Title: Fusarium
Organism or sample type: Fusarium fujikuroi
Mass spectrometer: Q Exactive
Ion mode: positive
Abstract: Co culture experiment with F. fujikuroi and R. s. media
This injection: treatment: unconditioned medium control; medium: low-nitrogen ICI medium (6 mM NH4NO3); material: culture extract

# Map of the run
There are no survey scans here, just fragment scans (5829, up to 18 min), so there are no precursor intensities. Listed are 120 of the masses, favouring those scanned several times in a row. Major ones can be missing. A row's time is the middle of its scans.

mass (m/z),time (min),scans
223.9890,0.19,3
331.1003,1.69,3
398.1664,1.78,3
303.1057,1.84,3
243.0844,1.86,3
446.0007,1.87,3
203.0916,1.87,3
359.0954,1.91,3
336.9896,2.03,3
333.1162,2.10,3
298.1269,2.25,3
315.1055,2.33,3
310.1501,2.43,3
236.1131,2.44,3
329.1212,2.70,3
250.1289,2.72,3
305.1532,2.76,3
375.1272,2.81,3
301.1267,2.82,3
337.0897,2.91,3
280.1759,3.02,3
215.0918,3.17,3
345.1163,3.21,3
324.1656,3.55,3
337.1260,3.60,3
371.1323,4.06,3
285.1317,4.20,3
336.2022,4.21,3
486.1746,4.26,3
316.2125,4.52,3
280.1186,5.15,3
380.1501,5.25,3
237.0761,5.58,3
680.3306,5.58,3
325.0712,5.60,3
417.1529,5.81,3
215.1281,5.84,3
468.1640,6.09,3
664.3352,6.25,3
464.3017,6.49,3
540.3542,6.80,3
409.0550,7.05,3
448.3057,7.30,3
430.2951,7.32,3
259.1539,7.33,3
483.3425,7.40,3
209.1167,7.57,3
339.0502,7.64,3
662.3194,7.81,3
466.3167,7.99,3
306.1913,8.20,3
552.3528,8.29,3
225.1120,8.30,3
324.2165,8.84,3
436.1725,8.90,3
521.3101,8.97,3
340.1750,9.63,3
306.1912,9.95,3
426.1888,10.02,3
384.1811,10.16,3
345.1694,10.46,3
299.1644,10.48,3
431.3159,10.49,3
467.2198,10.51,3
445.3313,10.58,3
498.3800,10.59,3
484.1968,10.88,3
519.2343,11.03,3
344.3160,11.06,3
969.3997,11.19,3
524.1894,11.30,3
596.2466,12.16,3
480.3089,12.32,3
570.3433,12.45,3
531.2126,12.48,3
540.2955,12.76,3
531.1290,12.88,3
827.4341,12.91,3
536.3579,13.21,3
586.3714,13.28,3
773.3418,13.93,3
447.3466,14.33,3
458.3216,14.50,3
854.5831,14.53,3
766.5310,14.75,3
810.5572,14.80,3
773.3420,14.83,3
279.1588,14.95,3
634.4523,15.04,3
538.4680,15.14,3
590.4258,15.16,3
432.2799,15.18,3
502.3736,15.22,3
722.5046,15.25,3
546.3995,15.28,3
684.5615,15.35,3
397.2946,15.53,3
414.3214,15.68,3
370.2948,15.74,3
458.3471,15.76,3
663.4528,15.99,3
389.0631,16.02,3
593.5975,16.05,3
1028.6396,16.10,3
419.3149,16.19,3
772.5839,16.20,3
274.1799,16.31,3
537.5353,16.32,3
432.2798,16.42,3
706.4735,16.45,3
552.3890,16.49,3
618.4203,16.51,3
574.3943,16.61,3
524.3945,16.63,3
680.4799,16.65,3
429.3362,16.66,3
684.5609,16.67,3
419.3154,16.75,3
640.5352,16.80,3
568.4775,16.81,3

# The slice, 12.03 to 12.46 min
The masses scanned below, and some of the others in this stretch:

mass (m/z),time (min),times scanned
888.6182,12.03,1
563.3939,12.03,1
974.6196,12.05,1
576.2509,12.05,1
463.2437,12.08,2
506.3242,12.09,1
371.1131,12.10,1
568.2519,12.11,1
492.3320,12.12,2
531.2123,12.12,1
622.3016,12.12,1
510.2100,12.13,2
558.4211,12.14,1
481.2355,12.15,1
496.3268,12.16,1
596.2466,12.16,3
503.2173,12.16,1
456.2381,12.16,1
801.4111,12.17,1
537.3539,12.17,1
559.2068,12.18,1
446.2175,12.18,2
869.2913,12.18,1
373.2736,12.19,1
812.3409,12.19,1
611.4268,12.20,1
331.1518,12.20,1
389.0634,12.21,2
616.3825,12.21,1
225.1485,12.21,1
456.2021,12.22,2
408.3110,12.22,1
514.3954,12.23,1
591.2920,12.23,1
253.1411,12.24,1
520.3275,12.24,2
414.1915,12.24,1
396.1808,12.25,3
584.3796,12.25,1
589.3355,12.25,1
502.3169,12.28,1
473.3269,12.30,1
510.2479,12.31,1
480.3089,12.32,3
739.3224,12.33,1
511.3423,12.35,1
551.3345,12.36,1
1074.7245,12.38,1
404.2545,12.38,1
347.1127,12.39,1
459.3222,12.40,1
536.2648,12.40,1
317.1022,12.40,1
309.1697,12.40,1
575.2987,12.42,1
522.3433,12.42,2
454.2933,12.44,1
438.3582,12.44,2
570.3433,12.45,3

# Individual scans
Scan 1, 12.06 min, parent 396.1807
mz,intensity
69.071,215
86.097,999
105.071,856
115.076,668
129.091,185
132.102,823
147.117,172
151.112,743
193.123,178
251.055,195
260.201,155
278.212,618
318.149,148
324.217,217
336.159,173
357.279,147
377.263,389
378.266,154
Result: Best ion formula, uncertain: C23H26NO5+. This scan alone may not settle the call.
Peak formulas, by exact mass: 69.071 = C5H9+; 86.097 = C5H12N+; 105.071 = C8H9+; 115.076 = C6H11O2+; 129.091 = C7H13O2+; 132.102 = C6H14NO2+; 147.117 = C11H15+; 151.112 = C10H15O+; 193.123 = C12H17O2+; 318.149 = C21H20NO2+ (C2H6O3 lost); 336.159 = C21H22NO3+ (C2H4O2 lost)

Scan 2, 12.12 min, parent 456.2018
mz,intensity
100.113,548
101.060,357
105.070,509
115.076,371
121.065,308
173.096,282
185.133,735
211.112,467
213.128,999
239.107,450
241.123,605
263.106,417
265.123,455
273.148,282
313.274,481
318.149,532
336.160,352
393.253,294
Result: Best ion formula, uncertain: C25H30NO7+. This ion alone may not settle the call.
Peak formulas, by exact mass: 100.113 = C6H14N+; 101.060 = C5H9O2+; 105.070 = C8H9+; 115.076 = C6H11O2+; 121.065 = C8H9O+; 173.096 = C12H13O+; 185.133 = C14H17+; 211.112 = C15H15O+; 213.128 = C15H17O+; 239.107 = C16H15O2+; 241.123 = C16H17O2+; 263.106 = C18H15O2+; 265.123 = C18H17O2+; 318.149 = C21H20NO2+; 336.160 = C21H22NO3+

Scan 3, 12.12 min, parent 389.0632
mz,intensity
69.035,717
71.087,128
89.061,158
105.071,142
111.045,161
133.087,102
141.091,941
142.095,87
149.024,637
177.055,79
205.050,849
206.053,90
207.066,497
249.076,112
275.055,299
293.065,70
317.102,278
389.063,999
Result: Ion C17H18KO8+, likely [M+K]+ of C17H18O8; structure open.
Peak formulas, by exact mass: 69.035 = C4H5O+; 71.087 = C5H11+; 89.061 = C4H9O2+; 105.071 = C8H9+; 111.045 = C6H7O2+; 133.087 = C6H13O3+; 141.091 = C8H13O2+; 149.024 = C8H5O3+; 177.055 = C10H9O3+; 205.050 = C11H9O4+; 207.066 = C11H11O4+; 249.076 = C13H13O5+; 275.055 = C14H11O6+; 293.065 = C14H13O7+ (C3H5KO lost); 389.063 = C17H18KO8+ (precursor)

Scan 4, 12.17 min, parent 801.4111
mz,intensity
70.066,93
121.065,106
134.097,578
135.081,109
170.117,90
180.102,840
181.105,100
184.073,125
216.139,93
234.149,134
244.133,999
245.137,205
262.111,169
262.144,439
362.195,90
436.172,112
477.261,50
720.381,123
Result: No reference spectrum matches. No confident formula. Fragments with one fitting formula: 135.081 C9H11O+, 134.097 C9H12N+, 70.066 C4H8N+.

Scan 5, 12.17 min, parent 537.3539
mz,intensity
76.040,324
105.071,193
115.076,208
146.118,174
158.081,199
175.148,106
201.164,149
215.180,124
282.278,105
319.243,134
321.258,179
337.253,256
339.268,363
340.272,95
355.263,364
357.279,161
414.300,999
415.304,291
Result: [M+H]+ of C29H48N2O7; a weak lead is CC(CCC(=O)NCC(=O)O)C1CCC2C3C(O)CC4CC(NC(CO)C(=O)O)CCC4(C)C3CCC12C or something close to it. Likely class: Steroids and steroid derivatives. This scan alone may not settle the call.
Peak formulas, by exact mass: 76.040 = C2H6NO2+; 105.071 = C8H9+; 115.076 = C6H11O2+; 146.118 = C7H16NO2+; 158.081 = C7H12NO3+; 175.148 = C13H19+; 201.164 = C15H21+; 215.180 = C16H23+; 339.268 = C24H35O+; 355.263 = C24H35O2+; 357.279 = C24H37O2+; 414.300 = C26H40NO3+

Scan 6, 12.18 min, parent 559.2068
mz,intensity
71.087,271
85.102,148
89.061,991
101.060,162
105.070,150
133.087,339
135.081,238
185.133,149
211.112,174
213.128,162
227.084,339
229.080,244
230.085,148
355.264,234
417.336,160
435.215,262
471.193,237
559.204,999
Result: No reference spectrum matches. No confident formula. Fragments with one fitting formula: 135.081 C9H11O+, 133.087 C6H13O3+, 105.070 C8H9+, 101.060 C5H9O2+, 89.061 C4H9O2+, 85.102 C6H13+, 71.087 C5H11+. Often a marker: 133.087 (polyethylene glycol unit), 89.061 (polyethylene glycol unit); isomers are possible.

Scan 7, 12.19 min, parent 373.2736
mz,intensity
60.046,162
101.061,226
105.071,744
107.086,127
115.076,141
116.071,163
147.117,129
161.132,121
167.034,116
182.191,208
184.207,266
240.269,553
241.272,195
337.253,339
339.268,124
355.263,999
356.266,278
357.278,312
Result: Ion formula C24H37O3+; adduct and structure open. Likely class: Steroids and steroid derivatives.
Peak formulas, by exact mass: 101.061 = C5H9O2+; 105.071 = C8H9+; 107.086 = C8H11+; 115.076 = C6H11O2+; 147.117 = C11H15+; 161.132 = C12H17+; 337.253 = C24H33O+ (2 H2O lost); 355.263 = C24H35O2+ (H2O lost)

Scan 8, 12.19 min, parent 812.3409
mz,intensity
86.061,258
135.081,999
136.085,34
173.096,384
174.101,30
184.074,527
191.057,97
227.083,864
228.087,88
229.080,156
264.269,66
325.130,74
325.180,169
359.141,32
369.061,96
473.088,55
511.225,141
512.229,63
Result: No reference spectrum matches. No confident formula. Fragments with one fitting formula: 135.081 C9H11O+, 86.061 C4H8NO+.

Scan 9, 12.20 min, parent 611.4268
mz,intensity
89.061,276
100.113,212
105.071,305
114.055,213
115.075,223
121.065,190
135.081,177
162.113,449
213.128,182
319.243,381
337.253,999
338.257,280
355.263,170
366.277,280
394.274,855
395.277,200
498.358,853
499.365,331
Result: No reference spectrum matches. No confident formula. Fragments with one fitting formula: 121.065 C8H9O+, 114.055 C5H8NO2+, 105.071 C8H9+, 89.061 C4H9O2+. Often a marker: 89.061 (polyethylene glycol unit); isomers are possible.

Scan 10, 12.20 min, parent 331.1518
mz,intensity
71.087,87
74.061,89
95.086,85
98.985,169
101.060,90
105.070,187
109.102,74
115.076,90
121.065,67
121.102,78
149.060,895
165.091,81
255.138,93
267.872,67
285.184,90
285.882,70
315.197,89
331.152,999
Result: Best ion formula, uncertain: C17H24NaO5+.
Peak formulas, by exact mass: 71.087 = C5H11+; 95.086 = C7H11+; 101.060 = C5H9O2+; 105.070 = C8H9+; 109.102 = C8H13+; 115.076 = C6H11O2+; 121.065 = C8H9O+; 121.102 = C9H13+; 149.060 = C9H9O2+; 165.091 = C10H13O2+; 255.138 = C17H19O2+; 331.152 = C17H24NaO5+ (precursor)

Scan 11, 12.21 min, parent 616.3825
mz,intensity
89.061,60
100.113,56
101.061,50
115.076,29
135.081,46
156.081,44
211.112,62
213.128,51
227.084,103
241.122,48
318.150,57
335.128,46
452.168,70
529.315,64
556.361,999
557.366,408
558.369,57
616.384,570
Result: Best ion formula, uncertain: C33H55NNaO8+.
Peak formulas, by exact mass: 100.113 = C6H14N+; 101.061 = C5H9O2+; 135.081 = C9H11O+; 156.081 = C11H10N+; 211.112 = C15H15O+; 213.128 = C15H17O+; 241.122 = C16H17O2+; 318.150 = C21H20NO2+; 556.361 = C31H51NNaO6+ (C2H4O2 lost); 616.384 = C33H55NNaO8+ (precursor)

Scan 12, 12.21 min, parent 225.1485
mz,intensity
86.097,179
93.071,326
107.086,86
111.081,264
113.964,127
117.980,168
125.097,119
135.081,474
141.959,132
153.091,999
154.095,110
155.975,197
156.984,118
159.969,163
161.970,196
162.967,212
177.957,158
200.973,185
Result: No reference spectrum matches. No confident formula. Fragments with one fitting formula: 135.081 C9H11O+, 125.097 C8H13O+, 111.081 C7H11O+, 107.086 C8H11+, 93.071 C7H9+, 86.097 C5H12N+. Often a marker: 86.097 (leucine or isoleucine immonium); isomers are possible.

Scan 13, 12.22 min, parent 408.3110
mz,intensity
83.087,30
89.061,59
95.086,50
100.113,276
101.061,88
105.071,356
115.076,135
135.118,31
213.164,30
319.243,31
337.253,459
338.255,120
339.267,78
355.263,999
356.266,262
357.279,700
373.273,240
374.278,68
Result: Ion formula C24H42NO4+; adduct and structure open. Likely class: Steroids and steroid derivatives.
Peak formulas, by exact mass: 95.086 = C7H11+; 101.061 = C5H9O2+; 105.071 = C8H9+; 115.076 = C6H11O2+; 337.253 = C24H33O+; 355.263 = C24H35O2+ (2 H2O + NH3 lost); 373.273 = C24H37O3+ (H2O + NH3 lost)

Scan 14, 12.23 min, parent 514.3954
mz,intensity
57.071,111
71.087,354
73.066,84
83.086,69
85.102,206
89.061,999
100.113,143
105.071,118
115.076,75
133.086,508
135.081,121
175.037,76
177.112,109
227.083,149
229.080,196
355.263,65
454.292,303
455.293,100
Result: [M+NH4]+ of C25H52O9; a weak lead is CCCCCCCCCOCCOCCOCCOCCOCCOCCOCCOCCO or something close to it. Likely class: Organooxygen compounds.
Peak formulas, by exact mass: 71.087 = C5H11+; 73.066 = C4H9O+; 83.086 = C6H11+; 85.102 = C6H13+; 89.061 = C4H9O2+; 105.071 = C8H9+; 115.076 = C6H11O2+; 133.086 = C6H13O3+; 135.081 = C9H11O+; 177.112 = C8H17O4+
Possible structures for C25H52O9 [M+NH4]+ (probability): 0.18 CCCCCCCCCOCCOCCOCCOCCOCCOCCOCCOCCO; 0.82 not listed

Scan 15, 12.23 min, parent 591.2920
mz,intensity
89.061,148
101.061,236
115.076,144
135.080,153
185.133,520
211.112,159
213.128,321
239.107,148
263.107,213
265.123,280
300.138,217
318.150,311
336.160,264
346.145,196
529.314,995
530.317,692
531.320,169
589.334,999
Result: Best ion formula, uncertain: C30H43N2O10+. This ion alone may not settle the call.
Peak formulas, by exact mass: 89.061 = C4H9O2+; 101.061 = C5H9O2+; 115.076 = C6H11O2+; 135.080 = C9H11O+; 185.133 = C14H17+; 211.112 = C15H15O+; 213.128 = C15H17O+; 239.107 = C16H15O2+; 263.107 = C18H15O2+; 265.123 = C18H17O2+; 300.138 = C21H18NO+; 318.150 = C21H20NO2+; 336.160 = C21H22NO3+

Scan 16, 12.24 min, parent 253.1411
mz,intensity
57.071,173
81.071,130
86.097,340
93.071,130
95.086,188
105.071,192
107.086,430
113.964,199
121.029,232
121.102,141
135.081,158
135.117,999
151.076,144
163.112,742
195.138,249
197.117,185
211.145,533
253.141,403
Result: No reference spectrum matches. No confident formula. Fragments with one fitting formula: 95.086 C7H11+, 86.097 C5H12N+, 81.071 C6H9+. Often a marker: 86.097 (leucine or isoleucine immonium); isomers are possible.

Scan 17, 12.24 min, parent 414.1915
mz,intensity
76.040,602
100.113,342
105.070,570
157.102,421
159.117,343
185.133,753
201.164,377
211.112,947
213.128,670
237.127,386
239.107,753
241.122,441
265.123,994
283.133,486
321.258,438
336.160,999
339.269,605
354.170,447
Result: Best ion formula, uncertain: C23H28NO6+.
Peak formulas, by exact mass: 76.040 = C2H6NO2+; 100.113 = C6H14N+; 105.070 = C8H9+; 157.102 = C12H13+; 159.117 = C12H15+; 185.133 = C14H17+; 201.164 = C15H21+; 211.112 = C15H15O+; 213.128 = C15H17O+; 237.127 = C17H17O+; 239.107 = C16H15O2+; 241.122 = C16H17O2+; 265.123 = C18H17O2+; 283.133 = C18H19O3+; 336.160 = C21H22NO3+ (C2H6O3 lost); 354.170 = C21H24NO4+ (C2H4O2 lost)

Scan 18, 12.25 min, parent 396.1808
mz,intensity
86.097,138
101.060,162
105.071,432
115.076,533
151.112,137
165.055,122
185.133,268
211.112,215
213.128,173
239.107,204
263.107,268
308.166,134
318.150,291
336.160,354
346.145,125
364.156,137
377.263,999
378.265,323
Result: Best ion formula, uncertain: C23H26NO5+.
Peak formulas, by exact mass: 86.097 = C5H12N+; 101.060 = C5H9O2+; 105.071 = C8H9+; 115.076 = C6H11O2+; 151.112 = C10H15O+; 165.055 = C9H9O3+; 185.133 = C14H17+; 211.112 = C15H15O+; 213.128 = C15H17O+; 239.107 = C16H15O2+; 263.107 = C18H15O2+; 308.166 = C20H22NO2+ (C3H4O3 lost); 318.150 = C21H20NO2+ (C2H6O3 lost); 336.160 = C21H22NO3+ (C2H4O2 lost); 346.145 = C22H20NO3+; 364.156 = C22H22NO4+ (CH4O lost)

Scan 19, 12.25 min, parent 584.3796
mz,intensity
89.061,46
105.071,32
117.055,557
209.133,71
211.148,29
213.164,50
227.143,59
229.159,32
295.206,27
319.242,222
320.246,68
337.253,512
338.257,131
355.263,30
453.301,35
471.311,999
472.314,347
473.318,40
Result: Ion C31H54NO9+, likely [M+NH4]+ of C31H50O9; structure open. Likely class: Steroids and steroid derivatives.
Peak formulas, by exact mass: 117.055 = C5H9O3+; 209.133 = C16H17+; 213.164 = C16H21+; 227.143 = C16H19O+; 319.242 = C24H31+; 471.311 = C29H43O5+

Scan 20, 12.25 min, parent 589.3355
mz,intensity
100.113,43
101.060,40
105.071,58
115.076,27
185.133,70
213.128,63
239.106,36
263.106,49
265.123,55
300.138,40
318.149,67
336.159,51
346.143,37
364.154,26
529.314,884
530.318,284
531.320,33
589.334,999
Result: Comes out with scan 19, and together they fit one molecule, C31H50O9, as [M+NH4]+ there and [M+Na]+ here. The ion is then C31H50NaO9+.
Peak formulas, by exact mass: 101.060 = C5H9O2+; 105.071 = C8H9+; 185.133 = C14H17+; 213.128 = C15H17O+; 239.106 = C14H16NaO2+; 263.106 = C18H15O2+; 265.123 = C18H17O2+; 529.314 = C29H46NaO7+ (C2H4O2 lost); 589.334 = C31H50NaO9+ (precursor)

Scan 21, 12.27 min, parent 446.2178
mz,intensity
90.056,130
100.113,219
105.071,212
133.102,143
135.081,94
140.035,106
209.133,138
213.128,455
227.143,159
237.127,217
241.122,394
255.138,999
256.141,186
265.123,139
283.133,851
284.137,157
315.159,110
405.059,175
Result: Ion C24H32NO7+, likely [M+H]+ of C24H31NO7; structure open.
Peak formulas, by exact mass: 90.056 = C3H8NO2+; 100.113 = C6H14N+; 105.071 = C8H9+; 133.102 = C10H13+; 135.081 = C9H11O+; 140.035 = C6H6NO3+; 209.133 = C16H17+; 213.128 = C15H17O+; 227.143 = C16H19O+; 237.127 = C17H17O+; 241.122 = C16H17O2+; 255.138 = C17H19O2+; 265.123 = C18H17O2+; 283.133 = C18H19O3+; 315.159 = C19H23O4+

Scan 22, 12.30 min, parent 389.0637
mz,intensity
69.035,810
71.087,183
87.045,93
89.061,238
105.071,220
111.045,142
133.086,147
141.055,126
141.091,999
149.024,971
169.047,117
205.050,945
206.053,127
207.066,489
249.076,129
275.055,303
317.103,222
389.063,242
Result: Ion C17H18KO8+, likely [M+K]+ of C17H18O8; structure open.
Peak formulas, by exact mass: 69.035 = C4H5O+; 71.087 = C5H11+; 87.045 = C4H7O2+; 89.061 = C4H9O2+; 105.071 = C8H9+; 111.045 = C6H7O2+; 133.086 = C6H13O3+; 141.055 = C7H9O3+; 141.091 = C8H13O2+; 149.024 = C8H5O3+; 205.050 = C11H9O4+; 207.066 = C11H11O4+; 249.076 = C13H13O5+; 275.055 = C14H11O6+; 389.063 = C17H18KO8+ (precursor)

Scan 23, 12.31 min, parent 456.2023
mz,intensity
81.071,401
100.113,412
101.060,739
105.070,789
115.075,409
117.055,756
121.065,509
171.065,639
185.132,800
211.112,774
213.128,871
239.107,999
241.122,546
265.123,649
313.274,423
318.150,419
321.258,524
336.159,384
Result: Probably not a sample metabolite as such: calcium adduct ion, CaC16H37N4O6Cl+.

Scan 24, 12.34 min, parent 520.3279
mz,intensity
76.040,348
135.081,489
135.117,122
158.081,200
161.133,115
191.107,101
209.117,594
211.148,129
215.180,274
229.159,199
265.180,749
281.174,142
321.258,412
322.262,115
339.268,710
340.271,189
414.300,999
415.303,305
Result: Ion C29H46NO7+, likely [M+H]+ of C29H45NO7; structure open.
Peak formulas, by exact mass: 76.040 = C2H6NO2+; 135.081 = C9H11O+; 135.117 = C10H15+; 158.081 = C7H12NO3+; 161.133 = C12H17+; 191.107 = C12H15O2+; 209.117 = C12H17O3+; 211.148 = C16H19+; 215.180 = C16H23+; 229.159 = C16H21O+; 265.180 = C16H25O3+; 321.258 = C24H33+; 339.268 = C24H35O+; 414.300 = C26H40NO3+
Possible structures for C29H45NO7 [M+H]+ (probability): 0.10 CC(=O)C(=O)OC1CCC2(C)C(CCC3C2CC(O)C2(C)C(C(C)CCC(=O)NCC(=O)O)CCC32)C1 (in silico); 0.90 not listed

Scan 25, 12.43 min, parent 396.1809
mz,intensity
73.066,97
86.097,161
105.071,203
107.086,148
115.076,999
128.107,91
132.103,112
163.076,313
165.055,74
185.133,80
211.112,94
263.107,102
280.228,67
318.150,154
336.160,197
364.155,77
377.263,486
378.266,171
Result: Best ion formula, uncertain: C23H26NO5+. This scan alone may not settle the call.
Peak formulas, by exact mass: 73.066 = C4H9O+; 86.097 = C5H12N+; 105.071 = C8H9+; 107.086 = C8H11+; 115.076 = C6H11O2+; 128.107 = C7H14NO+; 132.103 = C6H14NO2+; 163.076 = C10H11O2+; 165.055 = C9H9O3+; 185.133 = C14H17+; 211.112 = C15H15O+; 263.107 = C18H15O2+; 318.150 = C21H20NO2+ (C2H6O3 lost); 336.160 = C21H22NO3+ (C2H4O2 lost); 364.155 = C22H22NO4+ (CH4O lost)

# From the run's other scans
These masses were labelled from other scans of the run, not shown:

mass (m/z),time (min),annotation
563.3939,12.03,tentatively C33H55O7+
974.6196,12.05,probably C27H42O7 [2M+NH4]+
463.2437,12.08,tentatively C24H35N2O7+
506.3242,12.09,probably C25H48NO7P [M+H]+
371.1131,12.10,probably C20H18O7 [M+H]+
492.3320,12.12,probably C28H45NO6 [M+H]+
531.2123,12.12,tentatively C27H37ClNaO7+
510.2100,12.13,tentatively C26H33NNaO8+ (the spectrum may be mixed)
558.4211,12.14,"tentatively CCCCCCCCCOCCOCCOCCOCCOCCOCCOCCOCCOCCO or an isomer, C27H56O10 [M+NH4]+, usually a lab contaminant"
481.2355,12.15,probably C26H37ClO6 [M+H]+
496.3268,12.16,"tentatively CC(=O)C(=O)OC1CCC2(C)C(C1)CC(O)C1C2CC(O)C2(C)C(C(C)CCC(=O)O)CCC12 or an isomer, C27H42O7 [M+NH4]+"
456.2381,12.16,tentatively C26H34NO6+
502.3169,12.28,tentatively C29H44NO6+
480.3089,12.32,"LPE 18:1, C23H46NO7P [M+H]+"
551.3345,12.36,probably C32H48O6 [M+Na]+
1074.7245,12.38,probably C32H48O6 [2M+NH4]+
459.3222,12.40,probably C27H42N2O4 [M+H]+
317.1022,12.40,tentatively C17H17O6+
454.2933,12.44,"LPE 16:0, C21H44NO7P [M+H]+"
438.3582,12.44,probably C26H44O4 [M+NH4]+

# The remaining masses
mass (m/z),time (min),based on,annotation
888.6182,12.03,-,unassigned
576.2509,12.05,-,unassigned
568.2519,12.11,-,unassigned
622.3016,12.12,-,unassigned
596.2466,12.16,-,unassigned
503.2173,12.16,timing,probably [M+Na]+ of the molecule that gives 481.2355 (C26H37ClO6)
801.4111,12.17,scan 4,unassigned
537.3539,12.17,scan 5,"tentatively CC(CCC(=O)NCC(=O)O)C1CCC2C3C(O)CC4CC(NC(CO)C(=O)O)CCC4(C)C3CCC12C or an isomer, C29H48N2O7 [M+H]+"
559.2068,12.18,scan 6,unassigned
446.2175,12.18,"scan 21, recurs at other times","probably C24H31NO7 [M+H]+ (perhaps background, or a peak's tail)"
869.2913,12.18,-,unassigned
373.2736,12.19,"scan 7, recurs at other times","C24H37O3+ (perhaps background, or a peak's tail)"
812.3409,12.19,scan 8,unassigned
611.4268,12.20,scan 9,unassigned
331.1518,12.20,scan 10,tentatively C17H24NaO5+
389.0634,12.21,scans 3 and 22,probably C17H18O8 [M+K]+
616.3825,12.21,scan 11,tentatively C33H55NNaO8+
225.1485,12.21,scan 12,unassigned
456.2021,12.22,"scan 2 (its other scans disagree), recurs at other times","tentatively C25H30NO7+ (perhaps background, or a peak's tail)"
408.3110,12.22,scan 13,C24H42NO4+
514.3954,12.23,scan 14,"tentatively CCCCCCCCCOCCOCCOCCOCCOCCOCCOCCOCCO or an isomer, C25H52O9 [M+NH4]+, usually a lab contaminant"
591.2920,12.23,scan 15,tentatively C30H43N2O10+
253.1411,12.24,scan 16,unassigned
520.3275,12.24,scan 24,probably C29H45NO7 [M+H]+
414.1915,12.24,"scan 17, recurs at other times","tentatively C23H28NO6+ (perhaps background, or a peak's tail)"
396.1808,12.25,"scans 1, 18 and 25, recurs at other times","tentatively C23H26NO5+ (perhaps background, or a peak's tail)"
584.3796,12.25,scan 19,probably C31H50O9 [M+NH4]+
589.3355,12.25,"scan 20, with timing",probably [M+Na]+ of the molecule that gives 584.3796 (C31H50O9)
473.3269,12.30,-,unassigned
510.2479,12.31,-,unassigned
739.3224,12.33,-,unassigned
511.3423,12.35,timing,probably [M+H-H2O]+ of the molecule that gives 1074.7245 (C32H48O6)
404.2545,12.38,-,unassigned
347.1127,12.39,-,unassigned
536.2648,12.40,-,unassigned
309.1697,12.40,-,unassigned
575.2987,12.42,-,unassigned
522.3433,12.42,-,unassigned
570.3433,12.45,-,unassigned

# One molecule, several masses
- At 12.15 min, 2 masses probably come from one molecule, C26H37ClO6: 481.2355 [M+H]+ and 503.2173 [M+Na]+.
- At 12.25 min, 2 masses probably come from one molecule, C31H50O9: 584.3796 [M+NH4]+ and 589.3355 [M+Na]+.
- At 12.38 min, 2 masses probably come from one molecule, C32H48O6: 1074.7245 [2M+NH4]+ and 511.3423 [M+H-H2O]+.